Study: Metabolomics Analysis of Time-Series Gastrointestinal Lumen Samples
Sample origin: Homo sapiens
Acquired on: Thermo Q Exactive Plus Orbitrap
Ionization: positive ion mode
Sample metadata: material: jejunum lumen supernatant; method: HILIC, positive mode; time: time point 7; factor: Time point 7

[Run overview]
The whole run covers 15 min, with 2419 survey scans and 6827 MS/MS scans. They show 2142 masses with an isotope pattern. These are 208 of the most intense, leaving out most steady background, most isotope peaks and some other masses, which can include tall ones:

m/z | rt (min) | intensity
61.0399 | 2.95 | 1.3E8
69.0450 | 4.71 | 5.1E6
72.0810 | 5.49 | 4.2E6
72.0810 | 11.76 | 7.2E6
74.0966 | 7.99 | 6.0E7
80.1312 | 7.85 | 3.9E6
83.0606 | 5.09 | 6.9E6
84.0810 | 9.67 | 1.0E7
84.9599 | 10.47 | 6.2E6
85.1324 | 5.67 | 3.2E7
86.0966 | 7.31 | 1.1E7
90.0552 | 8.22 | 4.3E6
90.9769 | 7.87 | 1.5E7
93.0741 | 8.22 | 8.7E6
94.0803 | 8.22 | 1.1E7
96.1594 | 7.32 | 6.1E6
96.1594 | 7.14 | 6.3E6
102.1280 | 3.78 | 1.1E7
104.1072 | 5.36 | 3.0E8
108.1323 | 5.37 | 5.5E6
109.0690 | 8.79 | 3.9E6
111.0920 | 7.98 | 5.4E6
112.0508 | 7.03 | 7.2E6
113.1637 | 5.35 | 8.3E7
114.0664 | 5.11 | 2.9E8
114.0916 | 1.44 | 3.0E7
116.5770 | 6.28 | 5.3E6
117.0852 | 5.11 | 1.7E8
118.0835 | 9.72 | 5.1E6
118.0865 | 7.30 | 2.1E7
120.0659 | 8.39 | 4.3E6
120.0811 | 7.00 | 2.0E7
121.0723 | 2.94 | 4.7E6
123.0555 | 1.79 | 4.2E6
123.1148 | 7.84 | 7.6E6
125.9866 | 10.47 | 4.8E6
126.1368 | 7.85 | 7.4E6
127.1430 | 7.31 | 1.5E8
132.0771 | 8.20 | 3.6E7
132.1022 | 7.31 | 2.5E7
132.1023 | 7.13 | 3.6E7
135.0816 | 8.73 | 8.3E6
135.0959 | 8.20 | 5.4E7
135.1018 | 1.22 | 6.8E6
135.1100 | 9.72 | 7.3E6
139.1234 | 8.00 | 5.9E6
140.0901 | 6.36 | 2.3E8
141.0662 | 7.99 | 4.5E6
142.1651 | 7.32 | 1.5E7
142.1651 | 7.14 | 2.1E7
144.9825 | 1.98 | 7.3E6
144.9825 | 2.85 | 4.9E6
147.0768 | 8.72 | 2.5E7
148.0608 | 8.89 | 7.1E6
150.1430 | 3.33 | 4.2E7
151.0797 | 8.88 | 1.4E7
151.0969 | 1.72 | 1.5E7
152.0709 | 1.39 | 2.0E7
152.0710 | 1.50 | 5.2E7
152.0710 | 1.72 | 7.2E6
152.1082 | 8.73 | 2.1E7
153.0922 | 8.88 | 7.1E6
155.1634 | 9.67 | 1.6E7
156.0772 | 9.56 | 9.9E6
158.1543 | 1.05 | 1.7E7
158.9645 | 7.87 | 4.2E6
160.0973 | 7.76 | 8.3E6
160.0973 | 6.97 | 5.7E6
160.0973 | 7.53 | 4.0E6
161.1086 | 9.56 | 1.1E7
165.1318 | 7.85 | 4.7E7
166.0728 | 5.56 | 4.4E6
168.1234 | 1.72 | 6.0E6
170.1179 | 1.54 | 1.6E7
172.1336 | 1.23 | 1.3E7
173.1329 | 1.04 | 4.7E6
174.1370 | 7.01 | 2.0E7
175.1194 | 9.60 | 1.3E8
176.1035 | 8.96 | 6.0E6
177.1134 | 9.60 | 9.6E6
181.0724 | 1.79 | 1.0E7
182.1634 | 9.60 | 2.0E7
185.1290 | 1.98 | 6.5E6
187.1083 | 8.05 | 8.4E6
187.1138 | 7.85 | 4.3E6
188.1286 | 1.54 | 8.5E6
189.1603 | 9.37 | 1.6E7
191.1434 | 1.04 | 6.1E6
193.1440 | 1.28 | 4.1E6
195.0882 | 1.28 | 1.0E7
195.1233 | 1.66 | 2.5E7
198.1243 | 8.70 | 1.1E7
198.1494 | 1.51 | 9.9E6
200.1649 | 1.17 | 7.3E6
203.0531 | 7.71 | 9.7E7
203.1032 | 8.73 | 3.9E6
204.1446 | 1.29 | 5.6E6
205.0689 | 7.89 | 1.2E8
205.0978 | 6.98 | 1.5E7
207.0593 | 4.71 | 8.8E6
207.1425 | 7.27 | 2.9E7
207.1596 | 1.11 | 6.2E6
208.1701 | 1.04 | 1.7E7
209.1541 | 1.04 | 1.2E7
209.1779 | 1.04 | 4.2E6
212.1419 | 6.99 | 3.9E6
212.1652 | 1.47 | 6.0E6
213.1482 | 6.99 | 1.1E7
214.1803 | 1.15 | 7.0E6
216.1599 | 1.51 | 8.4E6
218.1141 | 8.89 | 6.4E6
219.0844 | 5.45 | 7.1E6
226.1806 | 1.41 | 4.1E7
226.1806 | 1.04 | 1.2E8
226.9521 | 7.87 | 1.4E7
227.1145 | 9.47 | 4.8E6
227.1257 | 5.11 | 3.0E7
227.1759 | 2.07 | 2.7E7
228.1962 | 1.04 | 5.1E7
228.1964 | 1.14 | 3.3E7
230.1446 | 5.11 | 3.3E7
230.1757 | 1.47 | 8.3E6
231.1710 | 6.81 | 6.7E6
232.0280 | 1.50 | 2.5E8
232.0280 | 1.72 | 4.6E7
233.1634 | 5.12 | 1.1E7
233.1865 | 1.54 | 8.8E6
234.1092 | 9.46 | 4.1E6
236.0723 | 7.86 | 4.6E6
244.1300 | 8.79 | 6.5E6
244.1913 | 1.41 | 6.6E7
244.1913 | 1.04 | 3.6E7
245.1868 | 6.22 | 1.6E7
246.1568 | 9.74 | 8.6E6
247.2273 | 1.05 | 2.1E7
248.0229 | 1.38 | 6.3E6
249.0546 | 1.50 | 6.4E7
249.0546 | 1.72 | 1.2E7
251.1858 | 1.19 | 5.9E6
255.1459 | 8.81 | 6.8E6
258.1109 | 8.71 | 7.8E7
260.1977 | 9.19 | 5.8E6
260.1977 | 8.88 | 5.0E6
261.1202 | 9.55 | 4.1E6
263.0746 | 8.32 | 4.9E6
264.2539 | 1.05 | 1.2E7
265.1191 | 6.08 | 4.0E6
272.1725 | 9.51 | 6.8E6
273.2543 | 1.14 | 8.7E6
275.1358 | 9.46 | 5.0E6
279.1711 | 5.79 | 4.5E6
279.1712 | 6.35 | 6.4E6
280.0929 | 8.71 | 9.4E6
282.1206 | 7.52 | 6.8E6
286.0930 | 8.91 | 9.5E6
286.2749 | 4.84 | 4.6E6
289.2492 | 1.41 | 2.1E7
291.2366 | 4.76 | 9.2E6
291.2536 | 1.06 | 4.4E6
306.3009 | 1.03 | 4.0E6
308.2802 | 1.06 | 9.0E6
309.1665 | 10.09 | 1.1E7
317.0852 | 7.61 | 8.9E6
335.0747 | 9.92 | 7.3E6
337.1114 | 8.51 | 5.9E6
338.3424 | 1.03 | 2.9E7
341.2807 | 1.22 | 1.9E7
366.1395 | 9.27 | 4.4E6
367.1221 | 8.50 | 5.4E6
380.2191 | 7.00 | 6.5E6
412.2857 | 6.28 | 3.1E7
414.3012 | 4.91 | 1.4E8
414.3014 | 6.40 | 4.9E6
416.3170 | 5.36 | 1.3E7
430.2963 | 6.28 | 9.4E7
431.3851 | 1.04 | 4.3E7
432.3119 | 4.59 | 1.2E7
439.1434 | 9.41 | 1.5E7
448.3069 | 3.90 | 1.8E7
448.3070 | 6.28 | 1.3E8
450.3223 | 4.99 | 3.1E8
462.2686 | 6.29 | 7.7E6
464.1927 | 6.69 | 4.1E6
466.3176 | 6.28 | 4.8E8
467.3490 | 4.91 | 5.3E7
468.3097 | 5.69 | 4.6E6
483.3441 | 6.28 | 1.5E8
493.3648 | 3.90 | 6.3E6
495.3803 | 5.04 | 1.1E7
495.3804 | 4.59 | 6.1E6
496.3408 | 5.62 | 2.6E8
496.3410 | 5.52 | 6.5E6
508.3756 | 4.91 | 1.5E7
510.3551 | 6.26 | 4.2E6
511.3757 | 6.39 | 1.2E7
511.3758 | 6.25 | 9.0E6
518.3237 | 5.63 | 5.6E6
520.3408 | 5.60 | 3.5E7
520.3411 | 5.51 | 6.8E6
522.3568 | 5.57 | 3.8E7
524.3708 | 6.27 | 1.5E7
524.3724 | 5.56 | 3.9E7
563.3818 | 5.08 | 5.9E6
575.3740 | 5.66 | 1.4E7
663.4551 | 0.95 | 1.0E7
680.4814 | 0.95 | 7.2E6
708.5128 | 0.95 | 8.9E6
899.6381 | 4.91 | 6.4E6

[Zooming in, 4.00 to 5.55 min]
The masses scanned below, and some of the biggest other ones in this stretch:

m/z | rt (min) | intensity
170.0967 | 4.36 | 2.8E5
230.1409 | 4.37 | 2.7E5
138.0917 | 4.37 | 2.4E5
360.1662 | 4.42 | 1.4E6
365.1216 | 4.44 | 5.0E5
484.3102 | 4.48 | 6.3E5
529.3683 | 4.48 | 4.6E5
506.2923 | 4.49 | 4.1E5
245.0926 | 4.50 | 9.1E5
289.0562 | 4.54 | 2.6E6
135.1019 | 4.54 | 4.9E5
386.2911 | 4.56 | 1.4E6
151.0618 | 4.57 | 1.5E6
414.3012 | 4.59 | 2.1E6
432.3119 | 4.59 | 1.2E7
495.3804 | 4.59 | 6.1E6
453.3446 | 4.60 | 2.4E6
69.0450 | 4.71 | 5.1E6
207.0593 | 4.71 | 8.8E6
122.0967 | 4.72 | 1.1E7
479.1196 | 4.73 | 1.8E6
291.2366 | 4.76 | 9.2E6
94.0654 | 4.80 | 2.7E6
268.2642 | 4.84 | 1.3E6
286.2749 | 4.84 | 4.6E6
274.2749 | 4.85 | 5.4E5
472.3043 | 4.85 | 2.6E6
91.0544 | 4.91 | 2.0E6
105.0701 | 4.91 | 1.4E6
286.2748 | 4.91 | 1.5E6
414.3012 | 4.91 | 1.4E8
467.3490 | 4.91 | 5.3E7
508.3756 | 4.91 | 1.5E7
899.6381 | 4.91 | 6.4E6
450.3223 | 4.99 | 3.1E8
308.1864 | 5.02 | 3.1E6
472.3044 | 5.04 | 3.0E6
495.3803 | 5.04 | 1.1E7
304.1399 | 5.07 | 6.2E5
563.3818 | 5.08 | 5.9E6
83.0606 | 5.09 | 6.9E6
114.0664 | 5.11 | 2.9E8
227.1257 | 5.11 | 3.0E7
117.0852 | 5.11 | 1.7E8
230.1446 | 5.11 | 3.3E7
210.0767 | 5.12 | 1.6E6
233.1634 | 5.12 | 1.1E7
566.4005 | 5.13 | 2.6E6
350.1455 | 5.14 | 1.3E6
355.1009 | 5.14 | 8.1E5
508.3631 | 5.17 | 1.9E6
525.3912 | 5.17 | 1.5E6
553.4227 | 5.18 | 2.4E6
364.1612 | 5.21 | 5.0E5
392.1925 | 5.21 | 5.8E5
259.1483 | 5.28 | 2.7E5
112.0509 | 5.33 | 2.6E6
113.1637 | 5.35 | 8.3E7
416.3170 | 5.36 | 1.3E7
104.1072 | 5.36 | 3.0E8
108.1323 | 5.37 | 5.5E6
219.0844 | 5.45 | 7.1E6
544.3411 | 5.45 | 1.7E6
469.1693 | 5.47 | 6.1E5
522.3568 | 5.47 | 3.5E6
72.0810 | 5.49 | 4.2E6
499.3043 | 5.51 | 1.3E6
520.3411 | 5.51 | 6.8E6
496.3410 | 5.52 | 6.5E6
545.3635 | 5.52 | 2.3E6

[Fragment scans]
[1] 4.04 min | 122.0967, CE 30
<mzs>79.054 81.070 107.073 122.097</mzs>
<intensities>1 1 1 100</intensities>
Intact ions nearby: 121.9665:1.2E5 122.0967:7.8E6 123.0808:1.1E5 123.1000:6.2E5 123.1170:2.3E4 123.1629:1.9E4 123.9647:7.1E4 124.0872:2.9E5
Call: The ion is C8H12N+. Confidence 1.00.
Peak assignments: 79.054 C6H7+ (loss of C2H5N) | 81.070 C6H9+ (loss of C2H3N) | 107.073 C7H9N+• | 122.097 C8H12N+ precursor

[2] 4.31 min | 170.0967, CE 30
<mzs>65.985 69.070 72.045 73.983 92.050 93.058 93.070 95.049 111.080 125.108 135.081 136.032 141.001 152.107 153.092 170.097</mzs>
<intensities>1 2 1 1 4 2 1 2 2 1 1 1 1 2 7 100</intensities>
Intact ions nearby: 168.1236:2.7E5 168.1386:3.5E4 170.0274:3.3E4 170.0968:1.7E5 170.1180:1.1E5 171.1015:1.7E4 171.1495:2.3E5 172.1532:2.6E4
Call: The ion is C12H12N+. Possibly formed in the source.

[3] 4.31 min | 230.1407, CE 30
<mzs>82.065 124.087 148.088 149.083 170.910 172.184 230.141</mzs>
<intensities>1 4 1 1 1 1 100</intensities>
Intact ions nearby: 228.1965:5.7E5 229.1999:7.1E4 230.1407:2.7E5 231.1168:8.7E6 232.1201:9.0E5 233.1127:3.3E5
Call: The ion is C12H16N5+. A better scan would help confirm this. Confidence 0.92.
Peak assignments: 82.065 C5H8N+ (loss of C7H8N4) | 124.087 C6H10N3+ (loss of C6H6N2) | 148.088 C8H10N3+ (loss of C4H6N2) | 149.083 C7H9N4+ (loss of C5H7N) | 230.141 C12H16N5+ precursor

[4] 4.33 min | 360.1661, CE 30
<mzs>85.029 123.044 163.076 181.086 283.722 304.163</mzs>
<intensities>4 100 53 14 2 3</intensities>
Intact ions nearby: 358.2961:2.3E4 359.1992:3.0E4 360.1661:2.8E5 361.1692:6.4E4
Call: C16H26NO8+; most likely C16H22O8 as [M+NH4]+. No structure assigned. Confidence 1.00. Likely class: Organooxygen compounds.
Peak assignments: 85.029 C4H5O2+ | 123.044 C7H7O2+ | 163.076 C10H11O2+ (loss of C6H15NO6) | 181.086 C10H13O3+ (loss of C6H13NO5)
Ranked candidates for C16H22O8 [M+NH4]+: Myzodendrone, CC(=O)CCc1ccc(O)c(OC2OC(CO)C(O)C(O)C2O)c1, p=0.16 | CC(=O)CCc1ccc(OC2OC(CO)C(O)C(O)C2O)c(O)c1, p=0.08 | other, p=0.76

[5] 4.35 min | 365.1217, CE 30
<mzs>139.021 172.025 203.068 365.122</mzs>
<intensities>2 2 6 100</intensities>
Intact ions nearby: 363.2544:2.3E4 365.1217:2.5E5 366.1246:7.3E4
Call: Comes out with scan 4, and the two masses fit one molecule, C16H22O8, as [M+NH4]+ there and [M+Na]+ here. The ion is then C16H22NaO8+.
Peak assignments: 203.068 C10H12NaO3+ (loss of C6H10O5) | 365.122 C16H22NaO8+ precursor
Ranked candidates for C16H22O8 [M+Na]+: 4-Hydroxy-3-(2-hydroxyethyl)acetophenone 4-glucoside, CC(=O)c1ccc(OC2OC(CO)C(O)C(O)C2O)c(CCO)c1, p=0.07 | Praeroside, CCC(=O)c1ccc(OC2OC(CO)C(O)C(O)C2O)c(OC)c1, p=0.04 | other, p=0.89

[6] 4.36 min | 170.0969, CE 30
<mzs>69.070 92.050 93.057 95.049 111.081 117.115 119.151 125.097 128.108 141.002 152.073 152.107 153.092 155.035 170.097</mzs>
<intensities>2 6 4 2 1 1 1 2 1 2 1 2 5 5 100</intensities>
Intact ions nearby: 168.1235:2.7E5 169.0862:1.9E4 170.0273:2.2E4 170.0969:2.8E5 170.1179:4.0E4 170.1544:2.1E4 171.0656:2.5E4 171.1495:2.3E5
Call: The ion is C12H12N+.

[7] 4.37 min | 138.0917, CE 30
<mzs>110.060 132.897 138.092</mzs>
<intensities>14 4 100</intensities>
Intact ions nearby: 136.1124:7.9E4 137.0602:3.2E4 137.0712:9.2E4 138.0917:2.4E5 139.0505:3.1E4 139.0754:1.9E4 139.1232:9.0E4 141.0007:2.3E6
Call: C8H12NO+; most likely C8H11NO as [M+H]+. No structure assigned. A better scan would help confirm this. Confidence 0.90.
Peak assignments: 110.060 C6H8NO+ (loss of C2H4) | 138.092 C8H12NO+ precursor
Ranked candidates for C8H11NO [M+H]+: p-phenetidine, CCOc1ccc(N)cc1, p=0.20 | 4-(ethylamino)phenol, CCNc1ccc(O)cc1, p=0.04 | 2-(ethylamino)phenol, CCNc1ccccc1O, p=0.03 | other, p=0.73

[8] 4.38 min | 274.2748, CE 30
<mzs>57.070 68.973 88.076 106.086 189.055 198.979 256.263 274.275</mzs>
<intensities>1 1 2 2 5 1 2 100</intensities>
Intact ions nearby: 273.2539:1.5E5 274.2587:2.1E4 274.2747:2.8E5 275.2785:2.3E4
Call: The ion is C16H36NO2+.

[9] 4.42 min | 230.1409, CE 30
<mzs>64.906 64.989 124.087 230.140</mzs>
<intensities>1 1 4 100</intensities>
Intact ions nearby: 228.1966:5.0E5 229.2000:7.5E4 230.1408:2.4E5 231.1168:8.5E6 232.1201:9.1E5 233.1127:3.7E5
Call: The ion is C12H16N5+. A better scan would help confirm this. Confidence 0.98.
Peak assignments: 124.087 C6H10N3+ (loss of C6H6N2) | 230.140 C12H16N5+ precursor

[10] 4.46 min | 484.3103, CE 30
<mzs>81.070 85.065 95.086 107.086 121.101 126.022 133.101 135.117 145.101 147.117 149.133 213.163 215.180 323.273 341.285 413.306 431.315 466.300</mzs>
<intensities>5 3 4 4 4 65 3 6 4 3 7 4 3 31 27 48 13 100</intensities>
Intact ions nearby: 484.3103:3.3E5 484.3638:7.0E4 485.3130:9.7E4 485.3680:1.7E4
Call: Taurolithocholic acid, CC(CCC(=O)NCCS(=O)(=O)O)C1CCC2C3CCC4CC(O)CCC4(C)C3CCC12C or a close isomer (C26H45NO5S, [M+H]+). Confidence 0.99.
Peak assignments: 81.070 C6H9+ | 95.086 C7H11+ | 107.086 C8H11+ | 121.101 C9H13+ | 126.022 C2H8NO3S+ | 135.117 C10H15+ | 149.133 C11H17+ | 323.273 C24H35+ | 341.285 C24H37O+ | 466.300 C26H44NO4S+ (loss of H2O)
Ranked candidates for C26H45NO5S [M+H]+: Taurolithocholic acid, CC(CCC(=O)NCCS(=O)(=O)O)C1CCC2C3CCC4CC(O)CCC4(C)C3CCC12C, p=0.28 | CC(CCC(=O)NCCS(=O)(=O)O)C1CCC2C3CCC4CC(O)CCC4(C)C3CC(C)C12, p=0.04 | other, p=0.68

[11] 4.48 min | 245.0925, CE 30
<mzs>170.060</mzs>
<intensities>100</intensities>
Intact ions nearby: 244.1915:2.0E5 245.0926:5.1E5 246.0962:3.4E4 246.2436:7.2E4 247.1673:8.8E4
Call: The ion is C13H13N2O3+. A better scan would help confirm this. Confidence 0.92.
Peak assignments: 170.060 C11H8NO+ (loss of C2H5NO2)
Ranked candidates for C13H12N2O3 [M+H]+: Indolyl-3-acryloylglycine, O=C(O)CNC(=O)C=Cc1c[nH]c2ccccc12, p=0.31 | other, p=0.69

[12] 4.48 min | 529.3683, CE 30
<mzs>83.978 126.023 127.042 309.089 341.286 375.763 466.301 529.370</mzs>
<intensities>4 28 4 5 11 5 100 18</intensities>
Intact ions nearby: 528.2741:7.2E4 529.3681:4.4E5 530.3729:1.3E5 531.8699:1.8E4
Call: C28H53N2O5S+; most likely C28H49NO5S as [M+NH4]+. No structure assigned. Confidence 0.85.
Peak assignments: 126.023 C2H8NO3S+ | 466.301 C26H44NO4S+ | 529.370 C28H53N2O5S+ precursor
Ranked candidates for C28H49NO5S [M+NH4]+: CCOC1CCC2(C)C(CCC3C2CCC2(C)C(C(C)CCC(=O)NCCS(=O)(=O)O)CCC32)C1 (in silico), p=0.22 | other, p=0.78

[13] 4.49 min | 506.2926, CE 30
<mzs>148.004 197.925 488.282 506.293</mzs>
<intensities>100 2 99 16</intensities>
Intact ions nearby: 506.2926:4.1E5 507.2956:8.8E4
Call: Elutes with scan 10, and the two masses fit one molecule, C26H45NO5S, as [M+H]+ there and [M+Na]+ here. Likely Taurolithocholic acid, CC(CCC(=O)NCCS(=O)(=O)O)C1CCC2C3CCC4CC(O)CCC4(C)C3CCC12C or a close isomer (C26H45NO5S, [M+Na]+). Confidence 0.72. Likely class: Steroids and steroid derivatives.
Peak assignments: 488.282 C26H43NNaO4S+ (loss of H2O) | 506.293 C26H45NNaO5S+ precursor
Ranked candidates for C26H45NO5S [M+Na]+: Taurolithocholic acid, CC(CCC(=O)NCCS(=O)(=O)O)C1CCC2C3CCC4CC(O)CCC4(C)C3CCC12C, p=0.33 | CC(CCC(=O)NCCS(=O)(=O)O)C1CCC2C3C(O)CC4CCCCC4(C)C3CCC12C, p=0.12 | CC1CCC2(C)C(C1)CC(O)C1C3CCC(C(C)CCC(=O)NCCS(=O)(=O)O)C3CCC12, p=0.04 | CC(CCC(=O)NCCS(=O)(=O)O)C1CCC2C3CCC4CCCCC4(C)C3CC(O)C12C (in silico), p=0.03 | other, p=0.48

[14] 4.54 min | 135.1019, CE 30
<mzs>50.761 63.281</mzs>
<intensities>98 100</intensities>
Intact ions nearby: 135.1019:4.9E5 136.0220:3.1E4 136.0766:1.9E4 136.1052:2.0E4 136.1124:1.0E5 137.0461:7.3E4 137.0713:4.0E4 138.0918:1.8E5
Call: Ion formula probably C6H15O3+. A better scan would help confirm this. Much of the strong signal is not assigned to this ion.

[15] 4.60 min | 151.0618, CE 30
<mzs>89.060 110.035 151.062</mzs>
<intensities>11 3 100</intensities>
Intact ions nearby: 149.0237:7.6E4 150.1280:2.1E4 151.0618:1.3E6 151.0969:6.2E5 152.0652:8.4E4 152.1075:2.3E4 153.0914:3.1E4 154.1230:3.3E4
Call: Ion formula probably C6H7N4O+.

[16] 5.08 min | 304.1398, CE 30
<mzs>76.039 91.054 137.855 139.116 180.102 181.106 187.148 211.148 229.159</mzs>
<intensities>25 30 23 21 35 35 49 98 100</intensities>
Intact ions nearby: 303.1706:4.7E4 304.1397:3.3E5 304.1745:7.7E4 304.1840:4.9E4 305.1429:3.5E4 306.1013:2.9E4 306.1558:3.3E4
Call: Fragments with one fitting formula: 91.054 C7H7+, 76.039 C2H6NO2+. Possible markers: 91.054 (benzyl or tropylium).

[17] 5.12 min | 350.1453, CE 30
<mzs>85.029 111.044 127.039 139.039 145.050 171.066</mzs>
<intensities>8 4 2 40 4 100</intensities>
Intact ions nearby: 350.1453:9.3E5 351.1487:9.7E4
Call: C14H24NO9+; most likely C14H20O9 as [M+NH4]+. No structure assigned. Confidence 0.99. Likely class: Organooxygen compounds.
Peak assignments: 85.029 C4H5O2+ | 139.039 C7H7O3+ | 171.066 C8H11O4+ (loss of C6H13NO5)
Ranked candidates for C14H20O9 [M+NH4]+: Koaburaside, COc1cc(OC2OC(CO)C(O)C(O)C2O)cc(OC)c1O, p=0.23 | Leonuriside A, COc1cc(O)cc(OC)c1OC1OC(CO)C(O)C(O)C1O, p=0.10 | COc1ccc(O)c(OC2OC(CO)C(O)C(O)C2O)c1OC, p=0.05 | other, p=0.62

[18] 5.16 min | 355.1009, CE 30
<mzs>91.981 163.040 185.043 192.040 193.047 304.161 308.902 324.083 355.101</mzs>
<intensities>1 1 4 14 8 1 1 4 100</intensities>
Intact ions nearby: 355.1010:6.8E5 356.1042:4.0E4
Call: Comes out with scan 17, and together they fit one molecule, C14H20O9, as [M+NH4]+ there and [M+Na]+ here. [M+Na]+ of C14H20O9; a weak lead is Leonuriside A, COc1cc(O)cc(OC)c1OC1OC(CO)C(O)C(O)C1O or something close to it. Confidence 0.52. Likely class: Organooxygen compounds.
Peak assignments: 163.040 C9H7O3+ | 185.043 C6H10NaO5+ (loss of C8H10O4) | 192.040 C8H9NaO4+• | 193.047 C8H10NaO4+ (loss of C6H10O5) | 324.083 C13H17NaO8+• | 355.101 C14H20NaO9+ precursor
Ranked candidates for C14H20O9 [M+Na]+: Leonuriside A, COc1cc(O)cc(OC)c1OC1OC(CO)C(O)C(O)C1O, p=0.32 | Koaburaside, COc1cc(OC2OC(CO)C(O)C(O)C2O)cc(OC)c1O, p=0.16 | other, p=0.52

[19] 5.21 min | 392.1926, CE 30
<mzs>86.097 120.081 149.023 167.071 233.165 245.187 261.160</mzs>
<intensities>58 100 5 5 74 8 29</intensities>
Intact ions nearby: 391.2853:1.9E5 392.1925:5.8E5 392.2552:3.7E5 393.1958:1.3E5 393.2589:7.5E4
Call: Ion formula probably C17H30NO9+. This spectrum alone may not be enough to confirm it. Confidence 0.55.
Peak assignments: 149.023 C8H5O3+ | 167.071 C9H11O3+

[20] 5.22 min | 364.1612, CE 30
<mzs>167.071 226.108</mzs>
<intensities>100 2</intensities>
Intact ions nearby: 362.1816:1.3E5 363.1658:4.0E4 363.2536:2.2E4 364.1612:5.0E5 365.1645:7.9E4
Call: The ion is C15H26NO9+. Confidence 0.95.
Peak assignments: 167.071 C9H11O3+ (loss of C6H15NO6)

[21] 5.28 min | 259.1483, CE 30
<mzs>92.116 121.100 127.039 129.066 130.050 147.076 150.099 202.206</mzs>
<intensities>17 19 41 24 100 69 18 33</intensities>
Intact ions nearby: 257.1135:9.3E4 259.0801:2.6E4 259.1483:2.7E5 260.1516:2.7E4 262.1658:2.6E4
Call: Fragments with one fitting formula: 129.066 C5H9N2O2+.

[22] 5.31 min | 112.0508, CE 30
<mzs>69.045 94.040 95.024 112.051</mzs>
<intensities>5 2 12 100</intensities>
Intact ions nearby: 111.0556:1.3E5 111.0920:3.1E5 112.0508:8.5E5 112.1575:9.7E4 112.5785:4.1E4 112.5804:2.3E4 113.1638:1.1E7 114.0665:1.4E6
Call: Likely Cytosine, N=c1ccnc(O)[nH]1 or a close isomer (C4H5N3O, [M+H]+). Confidence 0.74.
Peak assignments: 69.045 C3H5N2+ (loss of HNCO) | 94.040 C4H4N3+ (loss of H2O) | 95.024 C4H3N2O+ (loss of NH3) | 112.051 C4H6N3O+ precursor
Ranked candidates for C4H5N3O [M+H]+: Cytosine, N=c1ccnc(O)[nH]1, p=0.45 | other, p=0.55

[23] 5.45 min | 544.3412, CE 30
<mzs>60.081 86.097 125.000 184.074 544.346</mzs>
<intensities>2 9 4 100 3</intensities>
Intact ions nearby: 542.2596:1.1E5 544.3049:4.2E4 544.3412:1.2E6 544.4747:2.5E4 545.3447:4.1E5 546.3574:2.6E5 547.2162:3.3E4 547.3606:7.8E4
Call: Tentatively the lipid LPC 20:4 (C28H50NO7P, [M+H]+). Confidence 0.53.
Peak assignments: 86.097 C5H12N+ | 184.074 C5H15NO4P+ | 544.346 C28H51NO7P+ precursor

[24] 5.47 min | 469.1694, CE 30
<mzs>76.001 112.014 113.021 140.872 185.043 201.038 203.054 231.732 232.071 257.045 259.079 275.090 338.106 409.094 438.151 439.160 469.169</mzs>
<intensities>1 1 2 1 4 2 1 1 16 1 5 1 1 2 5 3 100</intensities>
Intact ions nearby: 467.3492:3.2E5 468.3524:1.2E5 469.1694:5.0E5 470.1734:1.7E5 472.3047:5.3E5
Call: [M+Na]+ of C20H30O11; a weak lead is COc1cc(C=CCO)cc(OC)c1OC(CO)COC1OC(CO)C(O)C(O)C1O or something close to it. Confidence 0.64. Likely class: Organooxygen compounds.
Peak assignments: 113.021 C3H6NaO3+ | 185.043 C6H10NaO5+ | 201.038 C6H10NaO6+ | 203.054 C6H12NaO6+ | 232.071 C11H13NaO4+• | 259.079 C9H16NaO7+ | 275.090 C13H16NaO5+ (loss of C7H14O6) | 438.151 C19H27NaO10+• | 469.169 C20H30NaO11+ precursor

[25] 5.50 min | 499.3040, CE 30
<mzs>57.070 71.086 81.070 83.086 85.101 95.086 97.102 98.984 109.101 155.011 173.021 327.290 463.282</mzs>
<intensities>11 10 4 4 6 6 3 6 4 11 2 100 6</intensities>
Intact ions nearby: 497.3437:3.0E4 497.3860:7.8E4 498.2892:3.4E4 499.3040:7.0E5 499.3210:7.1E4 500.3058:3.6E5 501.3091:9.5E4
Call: Tentatively the lipid LPG 17:0 (C23H47O9P, [M+H]+). Confidence 0.66.
Peak assignments: 57.070 C4H9+ | 71.086 C5H11+ | 81.070 C6H9+ | 85.101 C6H13+ | 95.086 C7H11+ | 98.984 H4O4P+ | 155.011 C3H8O5P+ | 327.290 C20H39O3+ (loss of C3H9O6P) | 463.282 C23H44O7P+ (loss of 2 H2O)

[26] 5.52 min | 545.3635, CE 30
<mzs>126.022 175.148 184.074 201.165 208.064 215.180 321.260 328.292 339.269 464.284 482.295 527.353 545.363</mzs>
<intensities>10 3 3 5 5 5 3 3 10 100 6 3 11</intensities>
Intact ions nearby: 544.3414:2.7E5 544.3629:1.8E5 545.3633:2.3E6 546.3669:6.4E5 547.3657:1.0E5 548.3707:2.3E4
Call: [M+NH4]+ of C28H49NO6S; a weak lead is CCOC1CCC2(C)C(C1)CC(O)C1C2CCC2(C)C(C(C)CCC(=O)NCCS(=O)(=O)O)CCC12 or something close to it. Confidence 0.51.
Peak assignments: 126.022 C2H8NO3S+ | 201.165 C15H21+ | 208.064 C7H14NO4S+ | 215.180 C16H23+ | 464.284 C26H42NO4S+ | 482.295 C26H44NO5S+ | 545.363 C28H53N2O6S+ precursor
Ranked candidates for C28H49NO6S [M+NH4]+: CCOC1CCC2(C)C(C1)CC(O)C1C2CCC2(C)C(C(C)CCC(=O)NCCS(=O)(=O)O)CCC12, p=0.38 | CCOC1CC2CC(O)CCC2(C)C2CCC3(C)C(C(C)CCC(=O)NCCS(=O)(=O)O)CCC3C12, p=0.25 | COC1CCC2(C)C(C1)CC(OC)C1C2CCC2(C)C(C(C)CCC(=O)NCCS(=O)(=O)O)CCC12, p=0.08 | other, p=0.29

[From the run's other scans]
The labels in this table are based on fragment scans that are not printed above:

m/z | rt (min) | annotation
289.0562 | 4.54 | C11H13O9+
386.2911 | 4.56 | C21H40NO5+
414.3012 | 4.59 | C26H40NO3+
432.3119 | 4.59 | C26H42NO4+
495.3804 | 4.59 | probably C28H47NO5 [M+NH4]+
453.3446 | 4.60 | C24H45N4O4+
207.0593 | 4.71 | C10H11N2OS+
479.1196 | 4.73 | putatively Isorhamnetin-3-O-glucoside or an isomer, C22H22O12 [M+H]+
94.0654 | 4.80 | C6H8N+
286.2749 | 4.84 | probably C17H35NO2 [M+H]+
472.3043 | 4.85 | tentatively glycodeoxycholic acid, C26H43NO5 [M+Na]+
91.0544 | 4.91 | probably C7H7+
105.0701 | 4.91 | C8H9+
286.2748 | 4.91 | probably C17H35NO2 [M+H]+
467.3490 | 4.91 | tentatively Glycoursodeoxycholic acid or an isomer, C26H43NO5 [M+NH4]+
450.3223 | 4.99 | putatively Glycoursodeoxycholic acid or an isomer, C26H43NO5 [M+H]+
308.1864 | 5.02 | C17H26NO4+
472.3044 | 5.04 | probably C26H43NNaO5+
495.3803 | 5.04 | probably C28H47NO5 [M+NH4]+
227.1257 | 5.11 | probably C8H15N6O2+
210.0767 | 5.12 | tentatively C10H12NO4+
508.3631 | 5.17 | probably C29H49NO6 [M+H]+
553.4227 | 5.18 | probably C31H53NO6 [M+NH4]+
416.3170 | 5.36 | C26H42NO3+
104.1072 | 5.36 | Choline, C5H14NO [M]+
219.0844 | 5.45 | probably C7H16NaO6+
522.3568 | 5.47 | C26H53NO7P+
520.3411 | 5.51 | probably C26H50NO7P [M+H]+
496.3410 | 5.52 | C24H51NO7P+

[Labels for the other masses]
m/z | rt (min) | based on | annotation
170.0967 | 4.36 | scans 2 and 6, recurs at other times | probably C12H12N+ (perhaps background, or a peak's tail)
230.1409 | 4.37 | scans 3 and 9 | probably C12H16N5+
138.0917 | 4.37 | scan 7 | probably C8H11NO [M+H]+
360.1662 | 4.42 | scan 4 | probably C16H22O8 [M+NH4]+
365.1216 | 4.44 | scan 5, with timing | probably [M+Na]+ of the molecule that gives 360.1662 (C16H22O8)
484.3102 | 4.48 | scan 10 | Taurolithocholic acid or an isomer, C26H45NO5S [M+H]+
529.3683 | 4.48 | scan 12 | probably C28H49NO5S [M+NH4]+
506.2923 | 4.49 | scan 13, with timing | probably [M+Na]+ of the molecule that gives 484.3102 (Taurolithocholic acid or an isomer)
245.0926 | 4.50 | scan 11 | probably C13H13N2O3+
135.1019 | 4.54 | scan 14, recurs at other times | tentatively C6H15O3+ (the spectrum may be mixed) (perhaps background, or a peak's tail)
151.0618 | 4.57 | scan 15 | tentatively C6H7N4O+
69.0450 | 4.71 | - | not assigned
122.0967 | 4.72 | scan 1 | C8H12N+
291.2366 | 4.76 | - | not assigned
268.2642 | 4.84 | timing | probably [M+H-H2O]+ of the molecule that gives 286.2749 (C17H35NO2)
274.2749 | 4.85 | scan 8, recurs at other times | probably C16H36NO2+ (perhaps background, or a peak's tail)
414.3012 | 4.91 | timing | probably [M+H-2H2O]+ of the molecule that gives 467.3490 (tentatively Glycoursodeoxycholic acid or an isomer)
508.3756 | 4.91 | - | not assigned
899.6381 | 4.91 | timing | probably [2M+H]+ of the molecule that gives 467.3490 (tentatively Glycoursodeoxycholic acid or an isomer)
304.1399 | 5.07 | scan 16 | not assigned
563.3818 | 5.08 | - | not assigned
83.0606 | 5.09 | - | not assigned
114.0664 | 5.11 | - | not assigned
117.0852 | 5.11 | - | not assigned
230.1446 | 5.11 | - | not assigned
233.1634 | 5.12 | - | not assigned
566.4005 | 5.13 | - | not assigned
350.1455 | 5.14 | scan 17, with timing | probably [M+NH4]+ of the molecule that gives 355.1009 (tentatively Leonuriside A or an isomer)
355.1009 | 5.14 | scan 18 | tentatively Leonuriside A or an isomer, C14H20O9 [M+Na]+
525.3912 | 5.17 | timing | probably [M+NH4]+ of the molecule that gives 508.3631 (C29H49NO6)
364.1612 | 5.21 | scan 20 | C15H26NO9+
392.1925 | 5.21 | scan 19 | tentatively C17H30NO9+
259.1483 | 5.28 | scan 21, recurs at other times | not assigned (perhaps background, or a peak's tail)
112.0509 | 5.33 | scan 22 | likely Cytosine or an isomer, C4H5N3O [M+H]+
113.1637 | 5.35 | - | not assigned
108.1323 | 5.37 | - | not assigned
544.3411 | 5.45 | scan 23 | tentatively LPC 20:4, C28H50NO7P [M+H]+
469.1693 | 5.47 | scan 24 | tentatively COc1cc(C=CCO)cc(OC)c1OC(CO)COC1OC(CO)C(O)C(O)C1O or an isomer, C20H30O11 [M+Na]+
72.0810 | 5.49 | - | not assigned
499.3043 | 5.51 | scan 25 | tentatively LPG 17:0, C23H47O9P [M+H]+
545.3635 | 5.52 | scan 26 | tentatively CCOC1CCC2(C)C(C1)CC(O)C1C2CCC2(C)C(C(C)CCC(=O)NCCS(=O)(=O)O)CCC12 or an isomer, C28H49NO6S [M+NH4]+

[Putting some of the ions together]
- At 4.42 min, 2 masses probably come from one molecule, C16H22O8: 360.1662 [M+NH4]+ and 365.1216 [M+Na]+.
- At 4.48 min, 2 masses probably come from one molecule, Taurolithocholic acid or an isomer (C26H45NO5S): 484.3102 [M+H]+ and 506.2923 [M+Na]+.
- At 4.84 min, 2 masses probably come from one molecule, C17H35NO2: 286.2749 [M+H]+ and 268.2642 [M+H-H2O]+.
- At 4.91 min, 3 masses probably come from one molecule, tentatively Glycoursodeoxycholic acid or an isomer (C26H43NO5): 467.3490 [M+NH4]+, 414.3012 [M+H-2H2O]+ and 899.6381 [2M+H]+.
- At 5.14 min, 2 masses probably come from one molecule, tentatively Leonuriside A or an isomer (C14H20O9): 355.1009 [M+Na]+ and 350.1455 [M+NH4]+.
- At 5.17 min, 2 masses probably come from one molecule, C29H49NO6: 508.3631 [M+H]+ and 525.3912 [M+NH4]+.